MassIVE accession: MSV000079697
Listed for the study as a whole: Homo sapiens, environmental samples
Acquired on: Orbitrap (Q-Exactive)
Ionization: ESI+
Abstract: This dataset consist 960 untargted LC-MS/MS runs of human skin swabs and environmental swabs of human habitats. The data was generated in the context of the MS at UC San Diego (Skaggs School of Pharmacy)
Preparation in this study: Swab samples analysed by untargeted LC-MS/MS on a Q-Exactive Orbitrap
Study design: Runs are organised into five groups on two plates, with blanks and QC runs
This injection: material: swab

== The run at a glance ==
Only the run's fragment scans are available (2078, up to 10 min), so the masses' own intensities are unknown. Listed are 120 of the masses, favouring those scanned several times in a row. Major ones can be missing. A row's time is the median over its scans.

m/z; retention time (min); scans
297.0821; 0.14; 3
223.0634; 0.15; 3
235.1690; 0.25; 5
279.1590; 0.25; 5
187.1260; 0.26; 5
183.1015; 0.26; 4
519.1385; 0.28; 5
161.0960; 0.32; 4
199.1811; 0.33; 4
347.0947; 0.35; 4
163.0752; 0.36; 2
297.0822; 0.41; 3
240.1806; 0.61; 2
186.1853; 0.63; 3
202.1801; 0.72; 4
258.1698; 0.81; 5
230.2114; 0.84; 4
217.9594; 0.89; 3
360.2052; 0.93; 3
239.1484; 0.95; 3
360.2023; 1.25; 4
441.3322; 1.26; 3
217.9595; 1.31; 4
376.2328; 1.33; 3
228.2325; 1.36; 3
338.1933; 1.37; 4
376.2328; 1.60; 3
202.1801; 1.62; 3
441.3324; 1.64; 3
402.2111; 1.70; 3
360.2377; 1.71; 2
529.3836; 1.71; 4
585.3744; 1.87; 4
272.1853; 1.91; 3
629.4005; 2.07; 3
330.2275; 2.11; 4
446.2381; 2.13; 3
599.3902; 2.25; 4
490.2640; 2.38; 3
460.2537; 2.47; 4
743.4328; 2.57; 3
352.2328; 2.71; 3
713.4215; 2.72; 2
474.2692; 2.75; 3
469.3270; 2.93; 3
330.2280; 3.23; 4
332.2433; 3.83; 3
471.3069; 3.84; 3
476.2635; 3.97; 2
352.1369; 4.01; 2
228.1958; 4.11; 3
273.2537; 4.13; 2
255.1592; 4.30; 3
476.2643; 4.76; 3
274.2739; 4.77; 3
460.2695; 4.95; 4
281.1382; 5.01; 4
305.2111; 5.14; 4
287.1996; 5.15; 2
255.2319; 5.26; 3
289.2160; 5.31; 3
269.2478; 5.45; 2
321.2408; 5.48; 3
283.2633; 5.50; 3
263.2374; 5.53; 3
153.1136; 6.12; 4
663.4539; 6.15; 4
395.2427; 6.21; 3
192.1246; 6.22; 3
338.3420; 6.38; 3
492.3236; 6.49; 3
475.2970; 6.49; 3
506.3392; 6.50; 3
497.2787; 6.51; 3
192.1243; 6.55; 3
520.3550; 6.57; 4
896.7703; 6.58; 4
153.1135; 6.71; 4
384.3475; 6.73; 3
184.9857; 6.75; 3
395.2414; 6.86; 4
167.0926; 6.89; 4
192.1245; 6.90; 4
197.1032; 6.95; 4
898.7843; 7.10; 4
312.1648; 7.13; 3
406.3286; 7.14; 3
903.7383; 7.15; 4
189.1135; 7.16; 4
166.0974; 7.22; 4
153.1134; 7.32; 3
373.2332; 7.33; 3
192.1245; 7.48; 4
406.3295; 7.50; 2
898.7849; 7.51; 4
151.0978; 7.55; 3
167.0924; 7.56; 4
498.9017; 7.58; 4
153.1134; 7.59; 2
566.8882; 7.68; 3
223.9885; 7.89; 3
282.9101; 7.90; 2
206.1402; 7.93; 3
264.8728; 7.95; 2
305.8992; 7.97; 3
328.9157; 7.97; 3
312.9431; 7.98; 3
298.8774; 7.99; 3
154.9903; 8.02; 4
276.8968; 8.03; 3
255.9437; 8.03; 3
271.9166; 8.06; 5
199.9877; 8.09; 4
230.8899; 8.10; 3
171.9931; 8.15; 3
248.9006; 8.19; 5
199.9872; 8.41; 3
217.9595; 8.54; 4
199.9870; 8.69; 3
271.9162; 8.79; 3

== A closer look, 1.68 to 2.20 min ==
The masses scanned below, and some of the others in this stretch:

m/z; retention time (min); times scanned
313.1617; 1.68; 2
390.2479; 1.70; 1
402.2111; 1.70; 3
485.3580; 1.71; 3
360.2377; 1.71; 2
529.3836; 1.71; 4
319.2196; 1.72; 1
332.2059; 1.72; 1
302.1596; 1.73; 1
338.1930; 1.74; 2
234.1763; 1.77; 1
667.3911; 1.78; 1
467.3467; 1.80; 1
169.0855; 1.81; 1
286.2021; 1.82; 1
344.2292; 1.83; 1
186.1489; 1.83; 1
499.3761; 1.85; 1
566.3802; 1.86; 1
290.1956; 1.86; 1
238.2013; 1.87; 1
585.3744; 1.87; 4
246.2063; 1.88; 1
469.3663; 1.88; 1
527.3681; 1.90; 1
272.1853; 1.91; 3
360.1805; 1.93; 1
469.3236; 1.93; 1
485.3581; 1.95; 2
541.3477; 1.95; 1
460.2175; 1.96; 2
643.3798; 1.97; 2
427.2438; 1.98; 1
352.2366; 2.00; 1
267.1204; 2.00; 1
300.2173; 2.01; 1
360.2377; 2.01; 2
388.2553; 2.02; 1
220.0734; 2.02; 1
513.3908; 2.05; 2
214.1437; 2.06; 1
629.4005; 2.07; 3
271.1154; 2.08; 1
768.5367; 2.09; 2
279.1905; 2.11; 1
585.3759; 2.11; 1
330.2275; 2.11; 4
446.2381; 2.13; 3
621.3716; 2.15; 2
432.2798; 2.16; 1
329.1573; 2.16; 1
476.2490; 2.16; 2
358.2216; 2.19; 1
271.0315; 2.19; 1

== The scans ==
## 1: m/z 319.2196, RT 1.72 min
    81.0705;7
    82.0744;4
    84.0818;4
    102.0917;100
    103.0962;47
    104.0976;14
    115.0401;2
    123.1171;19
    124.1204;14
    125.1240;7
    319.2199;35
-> Low-mass fragments fit 102.0917 C5H12NO+, 81.0705 C6H9+. No confident formula. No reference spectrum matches.

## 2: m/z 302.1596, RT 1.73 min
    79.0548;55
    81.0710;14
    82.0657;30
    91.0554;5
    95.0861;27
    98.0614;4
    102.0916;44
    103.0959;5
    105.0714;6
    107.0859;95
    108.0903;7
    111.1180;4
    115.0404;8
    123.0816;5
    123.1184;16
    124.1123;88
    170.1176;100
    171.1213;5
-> Precursor loses C5H8O4 to 170.1176. Candidate ion formulas, none certain: C14H24NO6+ 0.82. Under C14H24NO6+: fragment formulas: 170.1176 C9H16NO2+, 123.0816 C8H11O+, 111.1180 C8H15+, 107.0859 C8H11+, 95.0861 C7H11+, 91.0554 C7H7+, 81.0710 C6H9+, 79.0548 C6H7+. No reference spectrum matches.

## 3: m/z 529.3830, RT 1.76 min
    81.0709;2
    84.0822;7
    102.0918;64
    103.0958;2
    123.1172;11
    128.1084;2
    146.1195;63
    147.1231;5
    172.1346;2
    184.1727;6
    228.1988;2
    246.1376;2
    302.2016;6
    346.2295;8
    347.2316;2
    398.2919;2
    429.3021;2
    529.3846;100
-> Low-mass fragments fit 102.0918 C5H12NO+. No confident formula. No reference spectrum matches.

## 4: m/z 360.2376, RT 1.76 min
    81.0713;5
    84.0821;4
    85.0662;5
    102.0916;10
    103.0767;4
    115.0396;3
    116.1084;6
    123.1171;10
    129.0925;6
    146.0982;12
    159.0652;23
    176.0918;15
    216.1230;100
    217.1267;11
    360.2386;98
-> Best ion formula, uncertain: C18H34NO6+.
Peaks: 102.0916 C5H12NO+ | 159.0652 C7H11O4+ | 176.0918 C7H14NO4+ | 216.1230 C10H18NO4+ | 360.2386 C18H34NO6+ precursor

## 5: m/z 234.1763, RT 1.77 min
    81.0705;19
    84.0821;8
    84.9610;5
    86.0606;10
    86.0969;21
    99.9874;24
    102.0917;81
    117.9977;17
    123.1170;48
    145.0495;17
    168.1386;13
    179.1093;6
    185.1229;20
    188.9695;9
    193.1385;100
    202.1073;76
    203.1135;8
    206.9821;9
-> No confident formula. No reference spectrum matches.

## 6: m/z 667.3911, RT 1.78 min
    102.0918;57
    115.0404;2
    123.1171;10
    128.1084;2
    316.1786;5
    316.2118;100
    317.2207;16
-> Low-mass fragments fit 102.0918 C5H12NO+. No confident formula. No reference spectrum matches.

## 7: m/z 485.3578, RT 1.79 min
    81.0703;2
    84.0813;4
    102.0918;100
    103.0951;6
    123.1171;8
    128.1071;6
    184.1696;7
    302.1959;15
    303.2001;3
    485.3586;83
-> [M+H]+ of C26H48N2O6, probably CC1(C)CC(OC(=O)CCC(=O)OC2CC(C)(C)N(CCO)C(C)(C)C2)CC(C)(C)N1CCO. Likely class: Piperidines.
Peaks: 84.0813 C5H10N+ tetrahydropyridinium (piperidine type) | 102.0918 C5H12NO+ | 128.1071 C7H14NO+ | 184.1696 C11H22NO+ from *C1CC(C)(C)N(CCO)C(C)(C)C1 | 302.1959 C15H28NO5+ from *OC(=O)CCC(=O)OC1CC(C)(C)N(CCO)C(C)(C)C1 | 485.3586 C26H49N2O6+ precursor
Structure candidates for C26H48N2O6 [M+H]+, most likely first: CC1(C)CC(OC(=O)CCC(=O)OC2CC(C)(C)N(CCO)C(C)(C)C2)CC(C)(C)N1CCO: 0.72 | CCON1C(C)(C)CC(OC(=O)CCC(=O)OC2CC(C)(C)N(OCC)C(C)(C)C2)CC1(C)C: 0.04 | something else: 0.24

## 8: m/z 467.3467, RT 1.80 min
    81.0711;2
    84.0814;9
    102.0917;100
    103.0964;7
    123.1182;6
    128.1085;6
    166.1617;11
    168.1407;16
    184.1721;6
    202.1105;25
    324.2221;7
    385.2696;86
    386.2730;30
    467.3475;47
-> Best ion formula, uncertain: C26H47N2O5+. This ion alone may not settle the call.
Peaks: 84.0814 C5H10N+ | 102.0917 C5H12NO+ | 202.1105 C12H14N2O+• | 385.2696 C20H37N2O5+ loss of C6H10 | 467.3475 C26H47N2O5+ precursor

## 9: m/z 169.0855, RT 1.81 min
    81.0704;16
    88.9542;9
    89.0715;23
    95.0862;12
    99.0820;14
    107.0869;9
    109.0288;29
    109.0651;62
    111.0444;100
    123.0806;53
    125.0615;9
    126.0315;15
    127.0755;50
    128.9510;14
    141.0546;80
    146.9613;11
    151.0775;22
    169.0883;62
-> Precursor loses C2H4 to 141.0546, C2H2O to 127.0755, CH2O2 to 123.0806, C2H4O2 to 109.0651. Candidate ion formulas, none certain: C9H13O3+ 0.90. Top candidate: [M+H]+ of C9H12O3. Under C9H13O3+: fragment formulas: 141.0546 C7H9O3+, 127.0755 C7H11O2+, 123.0806 C8H11O+, 111.0444 C6H7O2+, 109.0651 C7H9O+, 109.0288 C6H5O2+, 95.0862 C7H11+, 81.0704 C6H9+. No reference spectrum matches.

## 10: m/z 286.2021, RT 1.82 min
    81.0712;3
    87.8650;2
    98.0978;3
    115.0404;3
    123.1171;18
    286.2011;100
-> Best ion formula, uncertain: C15H28NO4+.

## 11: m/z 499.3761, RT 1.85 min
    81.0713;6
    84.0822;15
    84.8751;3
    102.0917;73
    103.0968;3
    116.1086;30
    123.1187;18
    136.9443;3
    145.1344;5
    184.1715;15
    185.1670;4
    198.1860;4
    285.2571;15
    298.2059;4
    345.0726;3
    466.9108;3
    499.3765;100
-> Low-mass fragments fit 145.1344 C7H17N2O+, 102.0917 C5H12NO+. No confident formula. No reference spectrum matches.

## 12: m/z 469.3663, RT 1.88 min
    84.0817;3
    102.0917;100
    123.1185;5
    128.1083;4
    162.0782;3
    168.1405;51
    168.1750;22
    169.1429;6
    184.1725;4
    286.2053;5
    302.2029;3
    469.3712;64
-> Low-mass fragments fit 168.1750 C11H22N+, 102.0917 C5H12NO+. No confident formula. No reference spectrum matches.

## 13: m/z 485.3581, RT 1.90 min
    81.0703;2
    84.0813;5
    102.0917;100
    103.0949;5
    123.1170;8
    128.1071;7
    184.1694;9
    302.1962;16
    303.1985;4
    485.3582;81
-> [M+H]+ of C26H48N2O6, probably CC1(C)CC(OC(=O)CCC(=O)OC2CC(C)(C)N(CCO)C(C)(C)C2)CC(C)(C)N1CCO. Likely class: Piperidines.
Peaks: 84.0813 C5H10N+ tetrahydropyridinium (piperidine type) | 102.0917 C5H12NO+ | 128.1071 C7H14NO+ | 184.1694 C11H22NO+ from *C1CC(C)(C)N(CCO)C(C)(C)C1 | 302.1962 C15H28NO5+ from *OC(=O)CCC(=O)OC1CC(C)(C)N(CCO)C(C)(C)C1 | 485.3582 C26H49N2O6+ precursor
Structure candidates for C26H48N2O6 [M+H]+, most likely first: CC1(C)CC(OC(=O)CCC(=O)OC2CC(C)(C)N(CCO)C(C)(C)C2)CC(C)(C)N1CCO: 0.72 | CCON1C(C)(C)CC(OC(=O)CCC(=O)OC2CC(C)(C)N(OCC)C(C)(C)C2)CC1(C)C: 0.04 | something else: 0.24

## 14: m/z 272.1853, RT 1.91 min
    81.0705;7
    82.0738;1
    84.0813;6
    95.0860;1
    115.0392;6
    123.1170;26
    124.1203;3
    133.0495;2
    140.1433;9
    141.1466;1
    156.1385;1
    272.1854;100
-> Tentatively COC(=O)CCC(=O)OC1CC(C)(C)NC(C)(C)C1 or a related isomer (C14H25NO4, [M+H]+).
Peaks: 81.0705 C6H9+ | 84.0813 C5H10N+ | 95.0860 C7H11+ | 115.0392 C5H7O3+ | 133.0495 C5H9O4+ | 140.1433 C9H18N+ | 272.1854 C14H26NO4+ precursor
Structure candidates for C14H25NO4 [M+H]+, most likely first: COC(=O)CCC(=O)OC1CC(C)(C)NC(C)(C)C1: 0.28 | CC1(C)CC(OC(=O)CCCC(=O)O)CC(C)(C)N1: 0.28 | something else: 0.44

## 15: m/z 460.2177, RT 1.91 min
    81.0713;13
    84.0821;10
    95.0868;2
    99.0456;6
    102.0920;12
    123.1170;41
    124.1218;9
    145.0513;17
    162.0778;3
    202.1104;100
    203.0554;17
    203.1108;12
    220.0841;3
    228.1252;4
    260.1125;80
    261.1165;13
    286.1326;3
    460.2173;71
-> Best ion formula, uncertain: C21H34NO10+. This ion alone may not settle the call.

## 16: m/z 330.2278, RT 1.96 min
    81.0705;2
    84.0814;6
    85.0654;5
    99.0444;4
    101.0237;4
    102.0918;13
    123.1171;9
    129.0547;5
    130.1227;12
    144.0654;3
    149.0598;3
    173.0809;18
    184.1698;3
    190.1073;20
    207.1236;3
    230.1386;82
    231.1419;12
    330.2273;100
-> Likely formula C17H31NO5 ([M+H]+, ion C17H32NO5+).
Peaks: 84.0814 C5H10N+ | 85.0654 C5H9O+ | 99.0444 C5H7O2+ | 101.0237 C4H5O3+ | 102.0918 C5H12NO+ | 129.0547 C6H9O3+ | 130.1227 C7H16NO+ | 149.0598 C9H9O2+ | 173.0809 C8H13O4+ | 184.1698 C11H22NO+ | 190.1073 C8H16NO4+ | 230.1386 C11H20NO4+ | 330.2273 C17H32NO5+ precursor
Structure candidates for C17H31NO5 [M+H]+, most likely first: CCOC(=O)CCC(=O)OCCN1C(C)(C)CC(O)CC1(C)C (in silico): 0.15 | CCOC(=O)CCC(=O)OC(C)N1C(C)(C)CC(O)CC1(C)C: 0.09 | something else: 0.76

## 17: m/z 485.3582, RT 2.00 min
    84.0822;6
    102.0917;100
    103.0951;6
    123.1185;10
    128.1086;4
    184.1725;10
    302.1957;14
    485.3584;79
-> Likely formula C26H48N2O6 ([M+H]+, ion C26H49N2O6+). A better scan would help confirm this.
Peaks: 102.0917 C5H12NO+ | 302.1957 C15H28NO5+ | 485.3584 C26H49N2O6+ precursor
Structure candidates for C26H48N2O6 [M+H]+, most likely first: CC1(C)CC(OC(=O)CCC(=O)OC2CC(C)(C)N(CCO)C(C)(C)C2)CC(C)(C)N1CCO: 0.25 | something else: 0.75

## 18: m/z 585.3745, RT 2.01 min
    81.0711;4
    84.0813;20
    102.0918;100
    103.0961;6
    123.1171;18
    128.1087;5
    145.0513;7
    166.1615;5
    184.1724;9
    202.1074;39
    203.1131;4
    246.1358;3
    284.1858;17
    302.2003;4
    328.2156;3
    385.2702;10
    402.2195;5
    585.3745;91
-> Best ion formula, uncertain: C30H53N2O9+.
Peaks: 84.0813 C5H10N+ | 102.0918 C5H12NO+ | 202.1074 C9H16NO4+ | 284.1858 C15H26NO4+ | 385.2702 C20H37N2O5+ | 585.3745 C30H53N2O9+ precursor
Structure candidates for C30H52N2O9 [M+H]+, most likely first: CC1(C)CC(OC(=O)CCC(=O)OC2CC(C)(C)N(CCOC(=O)CCC(=O)O)C(C)(C)C2)CC(C)(C)N1CCO (in silico): 0.10 | something else: 0.90

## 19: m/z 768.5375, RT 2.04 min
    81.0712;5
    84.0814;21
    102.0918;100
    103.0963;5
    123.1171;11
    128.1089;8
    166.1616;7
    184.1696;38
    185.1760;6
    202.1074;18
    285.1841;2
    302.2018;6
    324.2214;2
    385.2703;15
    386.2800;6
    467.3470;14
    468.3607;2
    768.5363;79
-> Low-mass fragments fit 102.0918 C5H12NO+, 84.0814 C5H10N+. Possible markers: 84.0814 (lysine or pipecolate immonium). No confident formula. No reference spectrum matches.

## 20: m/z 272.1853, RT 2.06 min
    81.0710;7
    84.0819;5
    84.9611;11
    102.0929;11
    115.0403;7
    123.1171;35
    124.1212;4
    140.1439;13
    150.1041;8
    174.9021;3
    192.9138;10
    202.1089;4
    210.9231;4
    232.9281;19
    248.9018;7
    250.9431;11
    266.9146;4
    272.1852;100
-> Likely formula C14H25NO4 ([M+H]+, ion C14H26NO4+).

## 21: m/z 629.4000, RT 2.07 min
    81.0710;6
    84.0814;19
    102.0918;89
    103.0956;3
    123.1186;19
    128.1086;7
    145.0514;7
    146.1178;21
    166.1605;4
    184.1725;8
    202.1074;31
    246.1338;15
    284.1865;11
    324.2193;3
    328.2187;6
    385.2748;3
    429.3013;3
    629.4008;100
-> Best ion formula, uncertain: C32H57N2O10+.
Peaks: 81.0710 C6H9+ | 84.0814 C5H10N+ | 102.0918 C5H12NO+ | 146.1178 C7H16NO2+ | 166.1605 C11H20N+ | 202.1074 C9H16NO4+ | 246.1338 C11H20NO5+ | 284.1865 C15H26NO4+ | 629.4008 C32H57N2O10+ precursor
Structure candidates for C32H56N2O10 [M+H]+, most likely first: CC1(C)CC(OC(=O)CCC(=O)OCCOC(=O)CCC(=O)OC2CC(C)(C)N(CCO)C(C)(C)C2)CC(C)(C)N1CCO (in silico): 0.14 | something else: 0.86

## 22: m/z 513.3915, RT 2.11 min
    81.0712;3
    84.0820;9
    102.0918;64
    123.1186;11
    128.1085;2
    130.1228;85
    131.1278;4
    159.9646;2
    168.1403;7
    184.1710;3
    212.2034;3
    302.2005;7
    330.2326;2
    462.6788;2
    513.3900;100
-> Best ion formula, uncertain: C28H53N2O6+. A better scan would help confirm this.
Peaks: 84.0820 C5H10N+ | 102.0918 C5H12NO+ | 130.1228 C7H16NO+ | 513.3900 C28H53N2O6+ precursor

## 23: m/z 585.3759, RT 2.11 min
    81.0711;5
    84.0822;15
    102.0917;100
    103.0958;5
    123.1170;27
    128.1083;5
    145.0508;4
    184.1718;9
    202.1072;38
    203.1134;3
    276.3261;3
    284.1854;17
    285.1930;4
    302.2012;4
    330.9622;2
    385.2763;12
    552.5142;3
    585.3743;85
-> Best ion formula, uncertain: C30H53N2O9+.
Peaks: 81.0711 C6H9+ | 102.0917 C5H12NO+ | 128.1083 C7H14NO+ | 145.0508 C6H9O4+ | 202.1072 C9H16NO4+ | 284.1854 C15H26NO4+ | 585.3743 C30H53N2O9+ precursor
Structure candidates for C30H52N2O9 [M+H]+, most likely first: CC1(C)CC(OC(=O)CCC(=O)OC2CC(C)(C)N(CCOC(=O)CCC(=O)O)C(C)(C)C2)CC(C)(C)N1CCO (in silico): 0.10 | something else: 0.90

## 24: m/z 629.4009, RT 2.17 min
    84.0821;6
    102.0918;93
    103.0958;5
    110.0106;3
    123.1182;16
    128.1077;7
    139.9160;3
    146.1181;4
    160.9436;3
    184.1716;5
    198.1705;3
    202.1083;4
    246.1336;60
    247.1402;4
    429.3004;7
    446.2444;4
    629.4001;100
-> Best ion formula, uncertain: C32H57N2O10+.
Peaks: 102.0918 C5H12NO+ | 128.1077 C7H14NO+ | 202.1083 C9H16NO4+ | 246.1336 C11H20NO5+ | 629.4001 C32H57N2O10+ precursor
Structure candidates for C32H56N2O10 [M+H]+, most likely first: CC1(C)CC(OC(=O)CCC(=O)OCCOC(=O)CCC(=O)OC2CC(C)(C)N(CCO)C(C)(C)C2)CC(C)(C)N1CCO (in silico): 0.14 | something else: 0.86

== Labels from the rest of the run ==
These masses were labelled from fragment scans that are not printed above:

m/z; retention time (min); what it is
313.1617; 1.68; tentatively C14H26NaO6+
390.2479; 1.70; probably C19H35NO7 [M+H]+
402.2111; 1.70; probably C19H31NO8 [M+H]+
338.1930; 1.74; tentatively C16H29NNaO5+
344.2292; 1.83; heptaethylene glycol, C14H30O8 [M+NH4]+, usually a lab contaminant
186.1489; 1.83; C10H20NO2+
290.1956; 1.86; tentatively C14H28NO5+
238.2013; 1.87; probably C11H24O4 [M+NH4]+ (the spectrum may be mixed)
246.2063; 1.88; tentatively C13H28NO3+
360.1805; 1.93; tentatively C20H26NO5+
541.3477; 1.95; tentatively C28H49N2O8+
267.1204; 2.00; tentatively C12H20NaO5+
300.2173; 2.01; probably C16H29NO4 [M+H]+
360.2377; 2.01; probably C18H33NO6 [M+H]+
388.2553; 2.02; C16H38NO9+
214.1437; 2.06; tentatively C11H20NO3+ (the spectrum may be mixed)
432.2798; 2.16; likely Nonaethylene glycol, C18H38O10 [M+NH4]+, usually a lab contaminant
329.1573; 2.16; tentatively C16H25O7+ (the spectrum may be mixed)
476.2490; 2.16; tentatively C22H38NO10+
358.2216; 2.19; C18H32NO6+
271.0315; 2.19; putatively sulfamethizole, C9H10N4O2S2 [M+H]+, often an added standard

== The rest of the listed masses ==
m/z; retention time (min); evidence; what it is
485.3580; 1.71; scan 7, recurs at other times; likely CC1(C)CC(OC(=O)CCC(=O)OC2CC(C)(C)N(CCO)C(C)(C)C2)CC(C)(C)N1CCO, C26H48N2O6 [M+H]+, usually a lab contaminant (perhaps background, or a peak's tail)
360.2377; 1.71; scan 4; tentatively C18H34NO6+
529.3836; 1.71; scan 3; no label
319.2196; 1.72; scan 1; no label
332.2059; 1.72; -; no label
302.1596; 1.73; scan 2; no label
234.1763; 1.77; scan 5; no label
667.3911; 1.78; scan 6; no label
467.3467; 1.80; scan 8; tentatively C26H47N2O5+
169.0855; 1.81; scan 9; no label
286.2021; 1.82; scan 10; tentatively C15H28NO4+
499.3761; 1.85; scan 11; no label
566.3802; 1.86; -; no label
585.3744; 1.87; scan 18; tentatively C30H53N2O9+
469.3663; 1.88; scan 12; no label
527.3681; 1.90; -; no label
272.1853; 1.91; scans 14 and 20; tentatively COC(=O)CCC(=O)OC1CC(C)(C)NC(C)(C)C1 or an isomer, C14H25NO4 [M+H]+, usually a lab contaminant
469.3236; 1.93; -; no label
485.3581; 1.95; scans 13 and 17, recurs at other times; likely CC1(C)CC(OC(=O)CCC(=O)OC2CC(C)(C)N(CCO)C(C)(C)C2)CC(C)(C)N1CCO, C26H48N2O6 [M+H]+, usually a lab contaminant (perhaps background, or a peak's tail)
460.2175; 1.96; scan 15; tentatively C21H34NO10+
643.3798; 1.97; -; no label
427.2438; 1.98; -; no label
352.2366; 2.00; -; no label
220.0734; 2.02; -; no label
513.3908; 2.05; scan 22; tentatively C28H53N2O6+
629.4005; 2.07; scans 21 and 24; tentatively C32H57N2O10+
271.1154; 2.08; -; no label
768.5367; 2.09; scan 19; no label
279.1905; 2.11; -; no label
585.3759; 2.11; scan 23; tentatively C30H53N2O9+
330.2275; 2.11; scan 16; probably C17H31NO5 [M+H]+
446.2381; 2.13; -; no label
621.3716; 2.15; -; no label